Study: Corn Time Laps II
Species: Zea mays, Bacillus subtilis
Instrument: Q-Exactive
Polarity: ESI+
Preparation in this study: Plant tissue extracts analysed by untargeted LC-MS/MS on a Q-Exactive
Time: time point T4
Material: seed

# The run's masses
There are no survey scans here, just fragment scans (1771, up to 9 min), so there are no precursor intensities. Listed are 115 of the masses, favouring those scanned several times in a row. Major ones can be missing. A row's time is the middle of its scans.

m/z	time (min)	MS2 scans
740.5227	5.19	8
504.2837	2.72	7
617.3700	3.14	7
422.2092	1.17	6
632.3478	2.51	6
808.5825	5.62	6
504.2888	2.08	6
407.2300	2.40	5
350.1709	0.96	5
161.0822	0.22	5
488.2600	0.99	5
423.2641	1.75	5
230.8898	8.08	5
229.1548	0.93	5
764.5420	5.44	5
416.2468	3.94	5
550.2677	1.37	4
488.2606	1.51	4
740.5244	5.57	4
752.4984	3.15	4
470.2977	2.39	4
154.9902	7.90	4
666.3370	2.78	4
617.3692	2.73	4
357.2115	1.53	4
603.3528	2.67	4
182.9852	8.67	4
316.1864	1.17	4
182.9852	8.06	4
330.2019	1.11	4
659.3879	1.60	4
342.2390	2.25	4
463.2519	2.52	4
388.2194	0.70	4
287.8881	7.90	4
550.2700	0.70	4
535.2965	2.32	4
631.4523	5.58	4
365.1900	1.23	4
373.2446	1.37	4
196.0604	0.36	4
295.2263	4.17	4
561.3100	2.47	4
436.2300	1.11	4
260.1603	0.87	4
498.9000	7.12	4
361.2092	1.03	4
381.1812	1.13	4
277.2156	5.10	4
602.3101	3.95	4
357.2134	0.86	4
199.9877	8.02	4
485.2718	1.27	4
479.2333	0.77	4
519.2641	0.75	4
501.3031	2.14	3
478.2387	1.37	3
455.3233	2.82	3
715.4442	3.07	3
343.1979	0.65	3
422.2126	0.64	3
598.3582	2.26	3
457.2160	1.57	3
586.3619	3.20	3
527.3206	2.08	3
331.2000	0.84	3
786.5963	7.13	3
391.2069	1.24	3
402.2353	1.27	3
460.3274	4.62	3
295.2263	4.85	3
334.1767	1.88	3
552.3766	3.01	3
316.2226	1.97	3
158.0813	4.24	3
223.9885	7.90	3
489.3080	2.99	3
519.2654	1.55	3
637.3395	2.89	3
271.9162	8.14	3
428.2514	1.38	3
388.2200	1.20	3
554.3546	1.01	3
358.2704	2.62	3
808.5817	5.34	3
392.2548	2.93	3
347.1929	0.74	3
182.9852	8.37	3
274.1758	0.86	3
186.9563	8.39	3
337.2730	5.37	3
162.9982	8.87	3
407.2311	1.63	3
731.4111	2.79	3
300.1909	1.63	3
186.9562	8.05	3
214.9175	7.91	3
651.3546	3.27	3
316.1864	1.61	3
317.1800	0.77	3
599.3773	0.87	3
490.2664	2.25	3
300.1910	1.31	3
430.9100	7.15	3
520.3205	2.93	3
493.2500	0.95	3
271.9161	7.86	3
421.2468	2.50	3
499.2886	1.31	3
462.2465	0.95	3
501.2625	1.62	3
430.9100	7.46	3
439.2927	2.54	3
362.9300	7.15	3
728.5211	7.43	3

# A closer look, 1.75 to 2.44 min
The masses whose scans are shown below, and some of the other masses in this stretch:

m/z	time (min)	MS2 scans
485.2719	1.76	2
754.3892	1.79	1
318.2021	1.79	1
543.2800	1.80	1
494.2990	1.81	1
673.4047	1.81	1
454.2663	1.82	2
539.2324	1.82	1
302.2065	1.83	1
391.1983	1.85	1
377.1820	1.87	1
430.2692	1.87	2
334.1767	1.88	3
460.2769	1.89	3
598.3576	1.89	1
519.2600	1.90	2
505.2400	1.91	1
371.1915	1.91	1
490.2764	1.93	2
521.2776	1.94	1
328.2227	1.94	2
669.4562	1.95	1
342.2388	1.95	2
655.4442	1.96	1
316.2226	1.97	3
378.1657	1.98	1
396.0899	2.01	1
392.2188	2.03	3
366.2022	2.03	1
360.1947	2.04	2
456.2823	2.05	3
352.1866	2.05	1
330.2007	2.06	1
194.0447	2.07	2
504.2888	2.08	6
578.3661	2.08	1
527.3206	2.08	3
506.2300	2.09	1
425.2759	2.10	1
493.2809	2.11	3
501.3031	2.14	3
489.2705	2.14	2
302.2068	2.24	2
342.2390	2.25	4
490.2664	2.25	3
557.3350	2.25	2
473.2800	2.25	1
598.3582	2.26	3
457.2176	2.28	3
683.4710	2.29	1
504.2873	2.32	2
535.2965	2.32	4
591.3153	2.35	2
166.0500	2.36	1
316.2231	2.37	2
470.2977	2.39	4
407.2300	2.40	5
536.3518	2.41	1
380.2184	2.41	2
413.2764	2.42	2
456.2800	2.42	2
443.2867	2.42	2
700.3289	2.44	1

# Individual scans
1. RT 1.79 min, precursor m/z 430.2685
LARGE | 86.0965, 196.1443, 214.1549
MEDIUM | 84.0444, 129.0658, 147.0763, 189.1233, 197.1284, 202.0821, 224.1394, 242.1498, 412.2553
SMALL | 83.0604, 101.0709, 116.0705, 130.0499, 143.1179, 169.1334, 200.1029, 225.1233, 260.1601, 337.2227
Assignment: Tentative composition C19H36N5O6+. A better scan would help confirm this. (p = 0.69).
Assigned peaks: 83.0604 C4H7N2+; 84.0444 C4H6NO+; 86.0965 C5H12N+; 101.0709 C4H9N2O+; 116.0705 C5H10NO2+; 129.0658 C5H9N2O2+; 130.0499 C5H8NO3+; 143.1179 C7H15N2O+; 147.0763 C5H11N2O3+; 169.1334 C9H17N2O+; 189.1233 C8H17N2O3+; 196.1443 C10H18N3O+; 197.1284 C10H17N2O2+; 200.1029 C8H14N3O3+; 202.0821 C7H12N3O4+; 214.1549 C10H20N3O2+; 224.1394 C11H18N3O2+; 225.1233 C11H17N2O3+; 242.1498 C11H20N3O3+; 260.1601 C11H22N3O4+; 337.2227 C17H29N4O3+; 412.2553 C19H34N5O5+

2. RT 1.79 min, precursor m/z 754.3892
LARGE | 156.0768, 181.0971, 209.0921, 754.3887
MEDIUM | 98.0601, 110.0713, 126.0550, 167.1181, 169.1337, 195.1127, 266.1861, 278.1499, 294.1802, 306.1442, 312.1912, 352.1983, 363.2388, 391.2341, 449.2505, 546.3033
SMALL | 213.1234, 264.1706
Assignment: C36H52N9O9+; most likely C36H51N9O9 as [M+H]+. No structure assigned. (p = 0.76).
Assigned peaks: 98.0601 C5H8NO+; 110.0713 C5H8N3+; 126.0550 C6H8NO2+; 156.0768 C6H10N3O2+; 167.1181 C9H15N2O+; 169.1337 C9H17N2O+; 181.0971 C9H13N2O2+; 195.1127 C10H15N2O2+; 209.0921 C10H13N2O3+; 213.1234 C10H17N2O3+; 264.1706 C14H22N3O2+; 266.1861 C14H24N3O2+; 278.1499 C14H20N3O3+; 306.1442 C15H20N3O4+; 312.1912 C15H26N3O4+; 754.3887 C36H52N9O9+ precursor
Possible structures for C36H51N9O9 [M+H]+ (probability): CC(C)C(NC(=O)C1CCCN1C(=O)C1CCCN1C(=O)C1CCCN1C(=O)C1CCCN1C(=O)C1CCC(=O)N1)C(=O)NC(Cc1cnc[nH]1)C(=O)O (in silico): 0.22; other: 0.78

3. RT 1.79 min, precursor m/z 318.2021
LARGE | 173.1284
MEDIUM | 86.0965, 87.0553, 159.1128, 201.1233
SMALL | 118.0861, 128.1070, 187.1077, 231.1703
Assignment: C14H28N3O5+; most likely C14H27N3O5 as [M+H]+. No structure assigned. (p = 0.96). Likely class: Carboxylic acids and derivatives.
Assigned peaks: 86.0965 C5H12N+; 87.0553 C3H7N2O+; 118.0861 C5H12NO2+; 128.1070 C7H14NO+; 159.1128 C7H15N2O2+; 173.1284 C8H17N2O2+; 201.1233 C9H17N2O3+
Possible structures for C14H27N3O5 [M+H]+ (probability): Ser-Val-Ile, CCC(C)C(NC(=O)C(NC(=O)C(N)CO)C(C)C)C(=O)O: 0.20; Ser-Val-Leu, CC(C)CC(NC(=O)C(NC(=O)C(N)CO)C(C)C)C(=O)O: 0.15; Ser-Leu-Val, CC(C)CC(NC(=O)C(N)CO)C(=O)NC(C(=O)O)C(C)C: 0.07; other: 0.58

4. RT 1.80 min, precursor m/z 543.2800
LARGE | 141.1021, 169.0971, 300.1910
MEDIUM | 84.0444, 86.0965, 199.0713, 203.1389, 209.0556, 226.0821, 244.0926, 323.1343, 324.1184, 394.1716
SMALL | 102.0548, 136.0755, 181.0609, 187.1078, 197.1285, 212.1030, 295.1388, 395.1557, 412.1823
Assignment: Small ions: 102.0548 C4H8NO2+, 86.0965 C5H12N+, 84.0444 C4H6NO+.

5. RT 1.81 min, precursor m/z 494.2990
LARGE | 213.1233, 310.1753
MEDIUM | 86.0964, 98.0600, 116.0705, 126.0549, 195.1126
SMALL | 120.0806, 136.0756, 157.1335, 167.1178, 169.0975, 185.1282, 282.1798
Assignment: Small ions: 116.0705 C5H10NO2+, 86.0964 C5H12N+.

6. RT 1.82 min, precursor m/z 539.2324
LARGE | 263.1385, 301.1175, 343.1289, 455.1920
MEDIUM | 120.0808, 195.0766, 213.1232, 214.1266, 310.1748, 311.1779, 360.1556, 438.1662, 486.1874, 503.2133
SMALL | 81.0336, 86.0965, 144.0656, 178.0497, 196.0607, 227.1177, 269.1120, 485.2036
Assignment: Tentative composition C24H35N4O10+. (p = 0.56).
Assigned peaks: 81.0336 C5H5O+; 86.0965 C5H12N+; 120.0808 C8H10N+; 144.0656 C6H10NO3+; 178.0497 C9H8NO3+; 195.0766 C9H11N2O3+; 196.0607 C9H10NO4+; 213.1232 C10H17N2O3+; 227.1177 C14H15N2O+; 263.1385 C14H19N2O3+; 269.1120 C12H17N2O5+; 301.1175 C16H17N2O4+; 310.1748 C15H24N3O4+; 343.1289 C18H19N2O5+; 360.1556 C18H22N3O5+; 438.1662 C23H24N3O6+; 485.2036 C24H29N4O7+; 486.1874 C24H28N3O8+; 503.2133 C24H31N4O8+
Possible structures for C24H34N4O10 [M+H]+ (probability): NC(=O)CC(NCC(=O)C(O)C(O)C(O)CO)C(=O)N1CCCC1C(=O)NC(Cc1ccccc1)C(=O)O (in silico): 0.11; other: 0.89

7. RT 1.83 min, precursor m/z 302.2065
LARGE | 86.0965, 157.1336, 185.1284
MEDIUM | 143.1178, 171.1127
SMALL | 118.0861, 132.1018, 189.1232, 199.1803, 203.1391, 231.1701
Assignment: Tentatively Ala-Ile-Val, CCC(C)C(NC(=O)C(C)N)C(=O)NC(C(=O)O)C(C)C or a related isomer (C14H27N3O4, [M+H]+). (p = 0.58).
Assigned peaks: 86.0965 C5H12N+; 118.0861 C5H12NO2+; 132.1018 C6H14NO2+; 143.1178 C7H15N2O+; 157.1336 C8H17N2O+; 171.1127 C8H15N2O2+; 185.1284 C9H17N2O2+; 203.1391 C9H19N2O3+; 231.1701 C11H23N2O3+

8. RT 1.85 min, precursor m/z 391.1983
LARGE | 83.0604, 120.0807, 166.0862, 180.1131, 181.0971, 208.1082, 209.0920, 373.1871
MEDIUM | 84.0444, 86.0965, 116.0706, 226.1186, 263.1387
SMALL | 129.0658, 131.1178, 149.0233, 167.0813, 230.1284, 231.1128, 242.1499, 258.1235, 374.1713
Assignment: C19H27N4O5+; most likely C19H26N4O5 as [M+H]+. No structure assigned. (p = 0.97).
Assigned peaks: 83.0604 C4H7N2+; 84.0444 C4H6NO+; 86.0965 C5H12N+; 116.0706 C5H10NO2+; 120.0807 C8H10N+; 129.0658 C5H9N2O2+; 131.1178 C6H15N2O+; 149.0233 C8H5O3+; 166.0862 C9H12NO2+; 167.0813 C8H11N2O2+; 180.1131 C9H14N3O+; 181.0971 C9H13N2O2+; 208.1082 C10H14N3O2+; 209.0920 C10H13N2O3+; 226.1186 C10H16N3O3+; 230.1284 C13H16N3O+; 231.1128 C13H15N2O2+; 242.1499 C11H20N3O3+; 258.1235 C14H16N3O2+; 263.1387 C14H19N2O3+; 373.1871 C19H25N4O4+; 374.1713 C19H24N3O5+
Possible structures for C19H26N4O5 [M+H]+ (probability): Gln-Phe-Pro, NC(=O)CCC(N)C(=O)NC(Cc1ccccc1)C(=O)N1CCCC1C(=O)O: 0.11; Gln-Pro-Phe, NC(=O)CCC(N)C(=O)N1CCCC1C(=O)NC(Cc1ccccc1)C(=O)O: 0.06; other: 0.83

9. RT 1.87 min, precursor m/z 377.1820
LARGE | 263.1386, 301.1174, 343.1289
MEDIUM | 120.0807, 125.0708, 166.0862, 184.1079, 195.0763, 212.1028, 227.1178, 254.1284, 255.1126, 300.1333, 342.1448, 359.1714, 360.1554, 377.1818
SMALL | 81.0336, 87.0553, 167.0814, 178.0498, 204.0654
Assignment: Tentatively Asn-Pro-Phe, NC(=O)CC(N)C(=O)N1CCCC1C(=O)NC(Cc1ccccc1)C(=O)O or a related isomer (C18H24N4O5, [M+H]+). (p = 0.60).
Assigned peaks: 81.0336 C5H5O+; 87.0553 C3H7N2O+; 120.0807 C8H10N+; 125.0708 C6H9N2O+; 166.0862 C9H12NO2+; 167.0814 C8H11N2O2+; 178.0498 C9H8NO3+; 184.1079 C8H14N3O2+; 195.0763 C9H11N2O3+; 204.0654 C11H10NO3+; 212.1028 C9H14N3O3+; 227.1178 C14H15N2O+; 254.1284 C15H16N3O+; 255.1126 C15H15N2O2+; 263.1386 C14H19N2O3+; 300.1333 C16H18N3O3+; 301.1174 C16H17N2O4+; 342.1448 C18H20N3O4+; 359.1714 C18H23N4O4+; 360.1554 C18H22N3O5+; 377.1818 C18H25N4O5+ precursor

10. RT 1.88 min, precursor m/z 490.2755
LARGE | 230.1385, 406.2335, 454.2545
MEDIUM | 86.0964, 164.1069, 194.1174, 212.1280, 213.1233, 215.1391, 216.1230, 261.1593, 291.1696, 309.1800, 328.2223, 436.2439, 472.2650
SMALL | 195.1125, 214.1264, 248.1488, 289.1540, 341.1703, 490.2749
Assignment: C22H40N3O9+; most likely C22H39N3O9 as [M+H]+. No structure assigned. (p = 0.79). Likely class: Carboxylic acids and derivatives.
Assigned peaks: 86.0964 C5H12N+; 164.1069 C10H14NO+; 194.1174 C11H16NO2+; 195.1125 C10H15N2O2+; 212.1280 C11H18NO3+; 213.1233 C10H17N2O3+; 215.1391 C10H19N2O3+; 216.1230 C10H18NO4+; 230.1385 C11H20NO4+; 248.1488 C11H22NO5+; 261.1593 C15H21N2O2+; 309.1800 C16H25N2O4+; 328.2223 C16H30N3O4+; 341.1703 C16H25N2O6+; 406.2335 C21H32N3O5+; 436.2439 C22H34N3O6+; 454.2545 C22H36N3O7+; 472.2650 C22H38N3O8+; 490.2749 C22H40N3O9+ precursor

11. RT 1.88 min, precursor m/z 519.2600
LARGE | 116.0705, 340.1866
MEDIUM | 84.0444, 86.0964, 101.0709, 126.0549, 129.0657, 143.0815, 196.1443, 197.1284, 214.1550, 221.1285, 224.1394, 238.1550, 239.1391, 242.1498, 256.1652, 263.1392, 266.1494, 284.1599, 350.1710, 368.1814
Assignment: Small ions: 143.0815 C6H11N2O2+, 129.0657 C5H9N2O2+, 116.0705 C5H10NO2+, 101.0709 C4H9N2O+, 86.0964 C5H12N+, 84.0444 C4H6NO+. Commonly read as 86.0964 (leucine or isoleucine immonium), 84.0444 (glutamate or glutamine fragment), though other structures fit. Formula candidates: C29H35N4O5+ 0.20.

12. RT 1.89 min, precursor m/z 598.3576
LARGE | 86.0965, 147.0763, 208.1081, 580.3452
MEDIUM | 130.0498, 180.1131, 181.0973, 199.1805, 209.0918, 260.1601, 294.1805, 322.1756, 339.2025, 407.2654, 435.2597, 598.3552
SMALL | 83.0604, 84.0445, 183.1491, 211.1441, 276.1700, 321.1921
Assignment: Neutral losses: H2O to 580.3452. Small ions: 147.0763 C5H11N2O3+, 130.0498 C5H8NO3+, 86.0965 C5H12N+, 84.0445 C4H6NO+, 83.0604 C4H7N2+. Commonly read as 86.0965 (leucine or isoleucine immonium), though other structures fit. Formula candidates: C30H49N5NaO6+ 0.35.

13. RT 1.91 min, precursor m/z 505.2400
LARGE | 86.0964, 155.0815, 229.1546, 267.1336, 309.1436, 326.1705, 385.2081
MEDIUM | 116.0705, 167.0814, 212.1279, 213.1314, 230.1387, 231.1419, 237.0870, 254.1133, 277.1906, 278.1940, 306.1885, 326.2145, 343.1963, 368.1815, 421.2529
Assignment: Small ions: 116.0705 C5H10NO2+, 86.0964 C5H12N+. Commonly read as 86.0964 (leucine or isoleucine immonium), though other structures fit. Formula candidates: C23H41N2O6S2+ 0.11.

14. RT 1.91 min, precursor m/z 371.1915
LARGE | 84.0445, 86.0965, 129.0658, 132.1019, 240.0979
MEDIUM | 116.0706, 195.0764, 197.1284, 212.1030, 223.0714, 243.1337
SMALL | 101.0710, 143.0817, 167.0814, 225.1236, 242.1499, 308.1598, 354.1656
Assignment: C16H27N4O6+; most likely C16H26N4O6 as [M+H]+. No structure assigned. (p = 0.82).
Assigned peaks: 84.0445 C4H6NO+; 86.0965 C5H12N+; 116.0706 C5H10NO2+; 129.0658 C5H9N2O2+; 132.1019 C6H14NO2+; 167.0814 C8H11N2O2+; 195.0764 C9H11N2O3+; 197.1284 C10H17N2O2+; 212.1030 C9H14N3O3+; 223.0714 C10H11N2O4+; 240.0979 C10H14N3O4+; 243.1337 C11H19N2O4+; 308.1598 C15H22N3O4+; 354.1656 C16H24N3O6+
Possible structures for C16H26N4O6 [M+H]+ (probability): CC(C)CC(NC(=O)C(CCC(N)=O)NC(=O)C1CCC(=O)N1)C(=O)O (in silico): 0.09; CCC(C)C(NC(=O)C(CCC(N)=O)NC(=O)C1CCC(=O)N1)C(=O)O (in silico): 0.03; other: 0.88

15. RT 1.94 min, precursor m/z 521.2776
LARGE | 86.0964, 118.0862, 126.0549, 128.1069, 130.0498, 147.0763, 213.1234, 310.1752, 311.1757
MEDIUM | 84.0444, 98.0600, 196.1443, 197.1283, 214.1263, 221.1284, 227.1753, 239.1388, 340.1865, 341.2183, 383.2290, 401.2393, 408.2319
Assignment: Small ions: 147.0763 C5H11N2O3+, 130.0498 C5H8NO3+, 118.0862 C5H12NO2+, 86.0964 C5H12N+, 84.0444 C4H6NO+. Commonly read as 86.0964 (leucine or isoleucine immonium), 84.0444 (glutamate or glutamine fragment), though other structures fit.

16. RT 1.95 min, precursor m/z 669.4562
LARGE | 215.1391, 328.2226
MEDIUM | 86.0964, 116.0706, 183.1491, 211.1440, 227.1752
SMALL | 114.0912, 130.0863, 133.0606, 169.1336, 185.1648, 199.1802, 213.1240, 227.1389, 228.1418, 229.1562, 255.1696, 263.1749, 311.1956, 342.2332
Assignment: Small ions: 116.0706 C5H10NO2+, 86.0964 C5H12N+. Commonly read as 86.0964 (leucine or isoleucine immonium), though other structures fit.

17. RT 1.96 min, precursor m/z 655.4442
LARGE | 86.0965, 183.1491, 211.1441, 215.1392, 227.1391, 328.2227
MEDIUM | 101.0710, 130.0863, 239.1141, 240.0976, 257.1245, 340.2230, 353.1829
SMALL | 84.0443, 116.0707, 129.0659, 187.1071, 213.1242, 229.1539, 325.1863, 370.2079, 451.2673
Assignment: Small ions: 129.0659 C5H9N2O2+, 116.0707 C5H10NO2+, 101.0710 C4H9N2O+, 86.0965 C5H12N+, 84.0443 C4H6NO+. Commonly read as 86.0965 (leucine or isoleucine immonium), though other structures fit. Formula candidates: C35H64N2O7P+ 0.19.

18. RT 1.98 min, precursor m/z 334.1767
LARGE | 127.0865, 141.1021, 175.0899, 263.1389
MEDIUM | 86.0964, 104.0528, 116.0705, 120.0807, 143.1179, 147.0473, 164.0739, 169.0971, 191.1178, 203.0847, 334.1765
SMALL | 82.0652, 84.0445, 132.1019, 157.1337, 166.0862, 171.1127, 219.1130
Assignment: Tentative composition C17H24N3O4+. This ion alone may not settle the call. (p = 0.66).
Assigned peaks: 82.0652 C5H8N+; 86.0964 C5H12N+; 116.0705 C5H10NO2+; 120.0807 C8H10N+; 127.0865 C6H11N2O+; 132.1019 C6H14NO2+; 141.1021 C7H13N2O+; 143.1179 C7H15N2O+; 166.0862 C9H12NO2+; 169.0971 C8H13N2O2+; 171.1127 C8H15N2O2+; 191.1178 C11H15N2O+; 203.0847 C16H11+; 263.1389 C14H19N2O3+; 334.1765 C17H24N3O4+ precursor

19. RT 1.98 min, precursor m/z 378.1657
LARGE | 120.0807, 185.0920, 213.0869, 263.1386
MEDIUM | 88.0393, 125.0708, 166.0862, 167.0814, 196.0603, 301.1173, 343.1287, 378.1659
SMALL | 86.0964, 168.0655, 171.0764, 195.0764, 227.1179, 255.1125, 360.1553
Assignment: Tentatively Asp-Pro-Phe, NC(CC(=O)O)C(=O)N1CCCC1C(=O)NC(Cc1ccccc1)C(=O)O or a related isomer (C18H23N3O6, [M+H]+). (p = 0.54). Likely class: Polypeptides.
Assigned peaks: 88.0393 C3H6NO2+; 120.0807 C8H10N+; 125.0708 C6H9N2O+; 166.0862 C9H12NO2+; 167.0814 C8H11N2O2+; 171.0764 C7H11N2O3+; 185.0920 C8H13N2O3+; 196.0603 C9H10NO4+; 213.0869 C9H13N2O4+; 227.1179 C14H15N2O+; 263.1386 C14H19N2O3+; 301.1173 C16H17N2O4+; 343.1287 C18H19N2O5+; 360.1553 C18H22N3O5+; 378.1659 C18H24N3O6+ precursor

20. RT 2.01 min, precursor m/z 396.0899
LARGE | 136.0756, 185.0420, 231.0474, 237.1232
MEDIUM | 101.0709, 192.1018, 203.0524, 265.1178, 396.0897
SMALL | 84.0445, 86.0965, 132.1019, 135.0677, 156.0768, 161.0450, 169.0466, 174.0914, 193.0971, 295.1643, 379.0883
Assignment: C15H19NNaO10+; most likely C15H19NO10 as [M+Na]+. No structure assigned. (p = 0.88).
Assigned peaks: 84.0445 C4H6NO+; 86.0965 C5H12N+; 136.0756 C8H10NO+; 174.0914 C11H12NO+; 185.0420 C6H10NaO5+; 192.1018 C11H14NO2+; 203.0524 C6H12NaO6+; 231.0474 C7H12NaO7+; 396.0897 C15H19NNaO10+ precursor

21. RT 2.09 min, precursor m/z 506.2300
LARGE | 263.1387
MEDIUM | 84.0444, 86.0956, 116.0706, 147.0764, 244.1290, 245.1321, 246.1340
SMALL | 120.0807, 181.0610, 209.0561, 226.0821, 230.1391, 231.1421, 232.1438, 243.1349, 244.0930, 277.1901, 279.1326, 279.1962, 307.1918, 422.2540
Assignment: Small ions: 147.0764 C5H11N2O3+, 120.0807 C8H10N+, 116.0706 C5H10NO2+, 86.0956 C5H12N+, 84.0444 C4H6NO+. Commonly read as 86.0956 (leucine or isoleucine immonium), though other structures fit.

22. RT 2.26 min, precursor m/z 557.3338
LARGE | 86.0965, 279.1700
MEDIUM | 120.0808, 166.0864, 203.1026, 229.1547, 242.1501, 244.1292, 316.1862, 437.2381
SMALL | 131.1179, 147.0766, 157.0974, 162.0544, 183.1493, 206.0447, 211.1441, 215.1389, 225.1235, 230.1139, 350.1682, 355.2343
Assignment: Tentatively H-Ile-Phe, CCC(C)C(N)C(=O)NC(Cc1ccccc1)C(=O)O or a related isomer (C15H22N2O3, [2M+H]+). This ion alone may not settle the call. (p = 0.52).
Assigned peaks: 86.0965 C5H12N+; 120.0808 C8H10N+; 131.1179 C6H15N2O+; 147.0766 C5H11N2O3+; 166.0864 C9H12NO2+; 183.1493 C10H19N2O+; 203.1026 C8H15N2O4+; 206.0447 C10H8NO4+; 211.1441 C11H19N2O2+; 225.1235 C11H17N2O3+; 229.1547 C11H21N2O3+; 242.1501 C11H20N3O3+; 244.1292 C10H18N3O4+; 279.1700 C15H23N2O3+; 316.1862 C14H26N3O5+; 355.2343 C17H31N4O4+; 437.2381 C21H33N4O6+

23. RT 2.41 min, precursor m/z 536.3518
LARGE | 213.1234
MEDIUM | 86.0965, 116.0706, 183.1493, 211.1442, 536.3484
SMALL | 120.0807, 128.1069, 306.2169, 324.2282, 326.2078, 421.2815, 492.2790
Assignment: Small ions: 116.0706 C5H10NO2+, 86.0965 C5H12N+. Commonly read as 86.0965 (leucine or isoleucine immonium), though other structures fit.

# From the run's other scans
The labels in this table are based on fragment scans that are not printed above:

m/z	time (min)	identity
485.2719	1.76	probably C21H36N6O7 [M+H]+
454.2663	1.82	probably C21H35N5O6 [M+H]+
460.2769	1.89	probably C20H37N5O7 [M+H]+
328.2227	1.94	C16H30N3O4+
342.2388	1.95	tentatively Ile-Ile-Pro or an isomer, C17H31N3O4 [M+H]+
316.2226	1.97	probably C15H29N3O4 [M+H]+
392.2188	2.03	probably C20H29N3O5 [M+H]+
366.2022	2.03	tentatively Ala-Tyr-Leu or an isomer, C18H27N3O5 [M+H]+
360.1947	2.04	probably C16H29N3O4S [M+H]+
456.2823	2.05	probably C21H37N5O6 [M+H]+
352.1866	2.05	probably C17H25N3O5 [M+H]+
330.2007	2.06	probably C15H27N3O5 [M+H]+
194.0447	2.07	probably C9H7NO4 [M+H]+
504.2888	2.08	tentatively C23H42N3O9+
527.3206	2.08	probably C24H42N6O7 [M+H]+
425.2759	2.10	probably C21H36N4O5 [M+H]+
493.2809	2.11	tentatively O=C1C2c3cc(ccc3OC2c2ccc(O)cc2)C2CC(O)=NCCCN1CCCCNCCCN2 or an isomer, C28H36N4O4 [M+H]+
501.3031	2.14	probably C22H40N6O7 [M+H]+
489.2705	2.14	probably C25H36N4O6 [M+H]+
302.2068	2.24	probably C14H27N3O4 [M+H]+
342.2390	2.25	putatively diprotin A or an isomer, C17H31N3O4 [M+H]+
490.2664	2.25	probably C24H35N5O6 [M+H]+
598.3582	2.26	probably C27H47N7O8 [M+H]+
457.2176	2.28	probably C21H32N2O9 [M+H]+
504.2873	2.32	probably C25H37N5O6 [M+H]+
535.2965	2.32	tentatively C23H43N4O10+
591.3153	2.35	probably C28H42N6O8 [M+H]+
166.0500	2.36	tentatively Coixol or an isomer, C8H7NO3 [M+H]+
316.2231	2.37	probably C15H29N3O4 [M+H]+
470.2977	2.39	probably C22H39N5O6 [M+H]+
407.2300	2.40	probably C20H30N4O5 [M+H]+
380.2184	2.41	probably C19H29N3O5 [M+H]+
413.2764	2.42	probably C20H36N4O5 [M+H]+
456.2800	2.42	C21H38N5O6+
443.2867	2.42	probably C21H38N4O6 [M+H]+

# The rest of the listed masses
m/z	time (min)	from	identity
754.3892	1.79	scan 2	probably C36H51N9O9 [M+H]+
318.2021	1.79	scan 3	probably C14H27N3O5 [M+H]+
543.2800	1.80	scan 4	no label
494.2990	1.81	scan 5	no label
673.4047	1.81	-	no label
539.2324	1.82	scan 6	tentatively C24H35N4O10+
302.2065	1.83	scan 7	tentatively Ala-Ile-Val or an isomer, C14H27N3O4 [M+H]+
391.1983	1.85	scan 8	probably C19H26N4O5 [M+H]+
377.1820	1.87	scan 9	tentatively Asn-Pro-Phe or an isomer, C18H24N4O5 [M+H]+
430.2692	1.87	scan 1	tentatively C19H36N5O6+
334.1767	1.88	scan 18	tentatively C17H24N3O4+
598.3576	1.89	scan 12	no label
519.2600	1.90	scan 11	no label
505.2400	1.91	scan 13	no label
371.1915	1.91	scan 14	probably C16H26N4O6 [M+H]+
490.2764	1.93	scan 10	probably C22H39N3O9 [M+H]+
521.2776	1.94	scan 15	no label
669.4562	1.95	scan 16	no label
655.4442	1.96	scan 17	no label
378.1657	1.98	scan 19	tentatively Asp-Pro-Phe or an isomer, C18H23N3O6 [M+H]+
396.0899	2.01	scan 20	probably C15H19NO10 [M+Na]+
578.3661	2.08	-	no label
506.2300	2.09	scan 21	no label
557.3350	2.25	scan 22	tentatively H-Ile-Phe or an isomer, C15H22N2O3 [2M+H]+
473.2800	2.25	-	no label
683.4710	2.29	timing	probably [2M+H]+ of the molecule that gives 342.2390 (putatively diprotin A or an isomer)
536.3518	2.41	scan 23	no label
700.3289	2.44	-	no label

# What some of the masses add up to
- At 2.25 min, 2 masses probably come from one molecule, putatively diprotin A or an isomer (C17H31N3O4): 342.2390 [M+H]+ and 683.4710 [2M+H]+.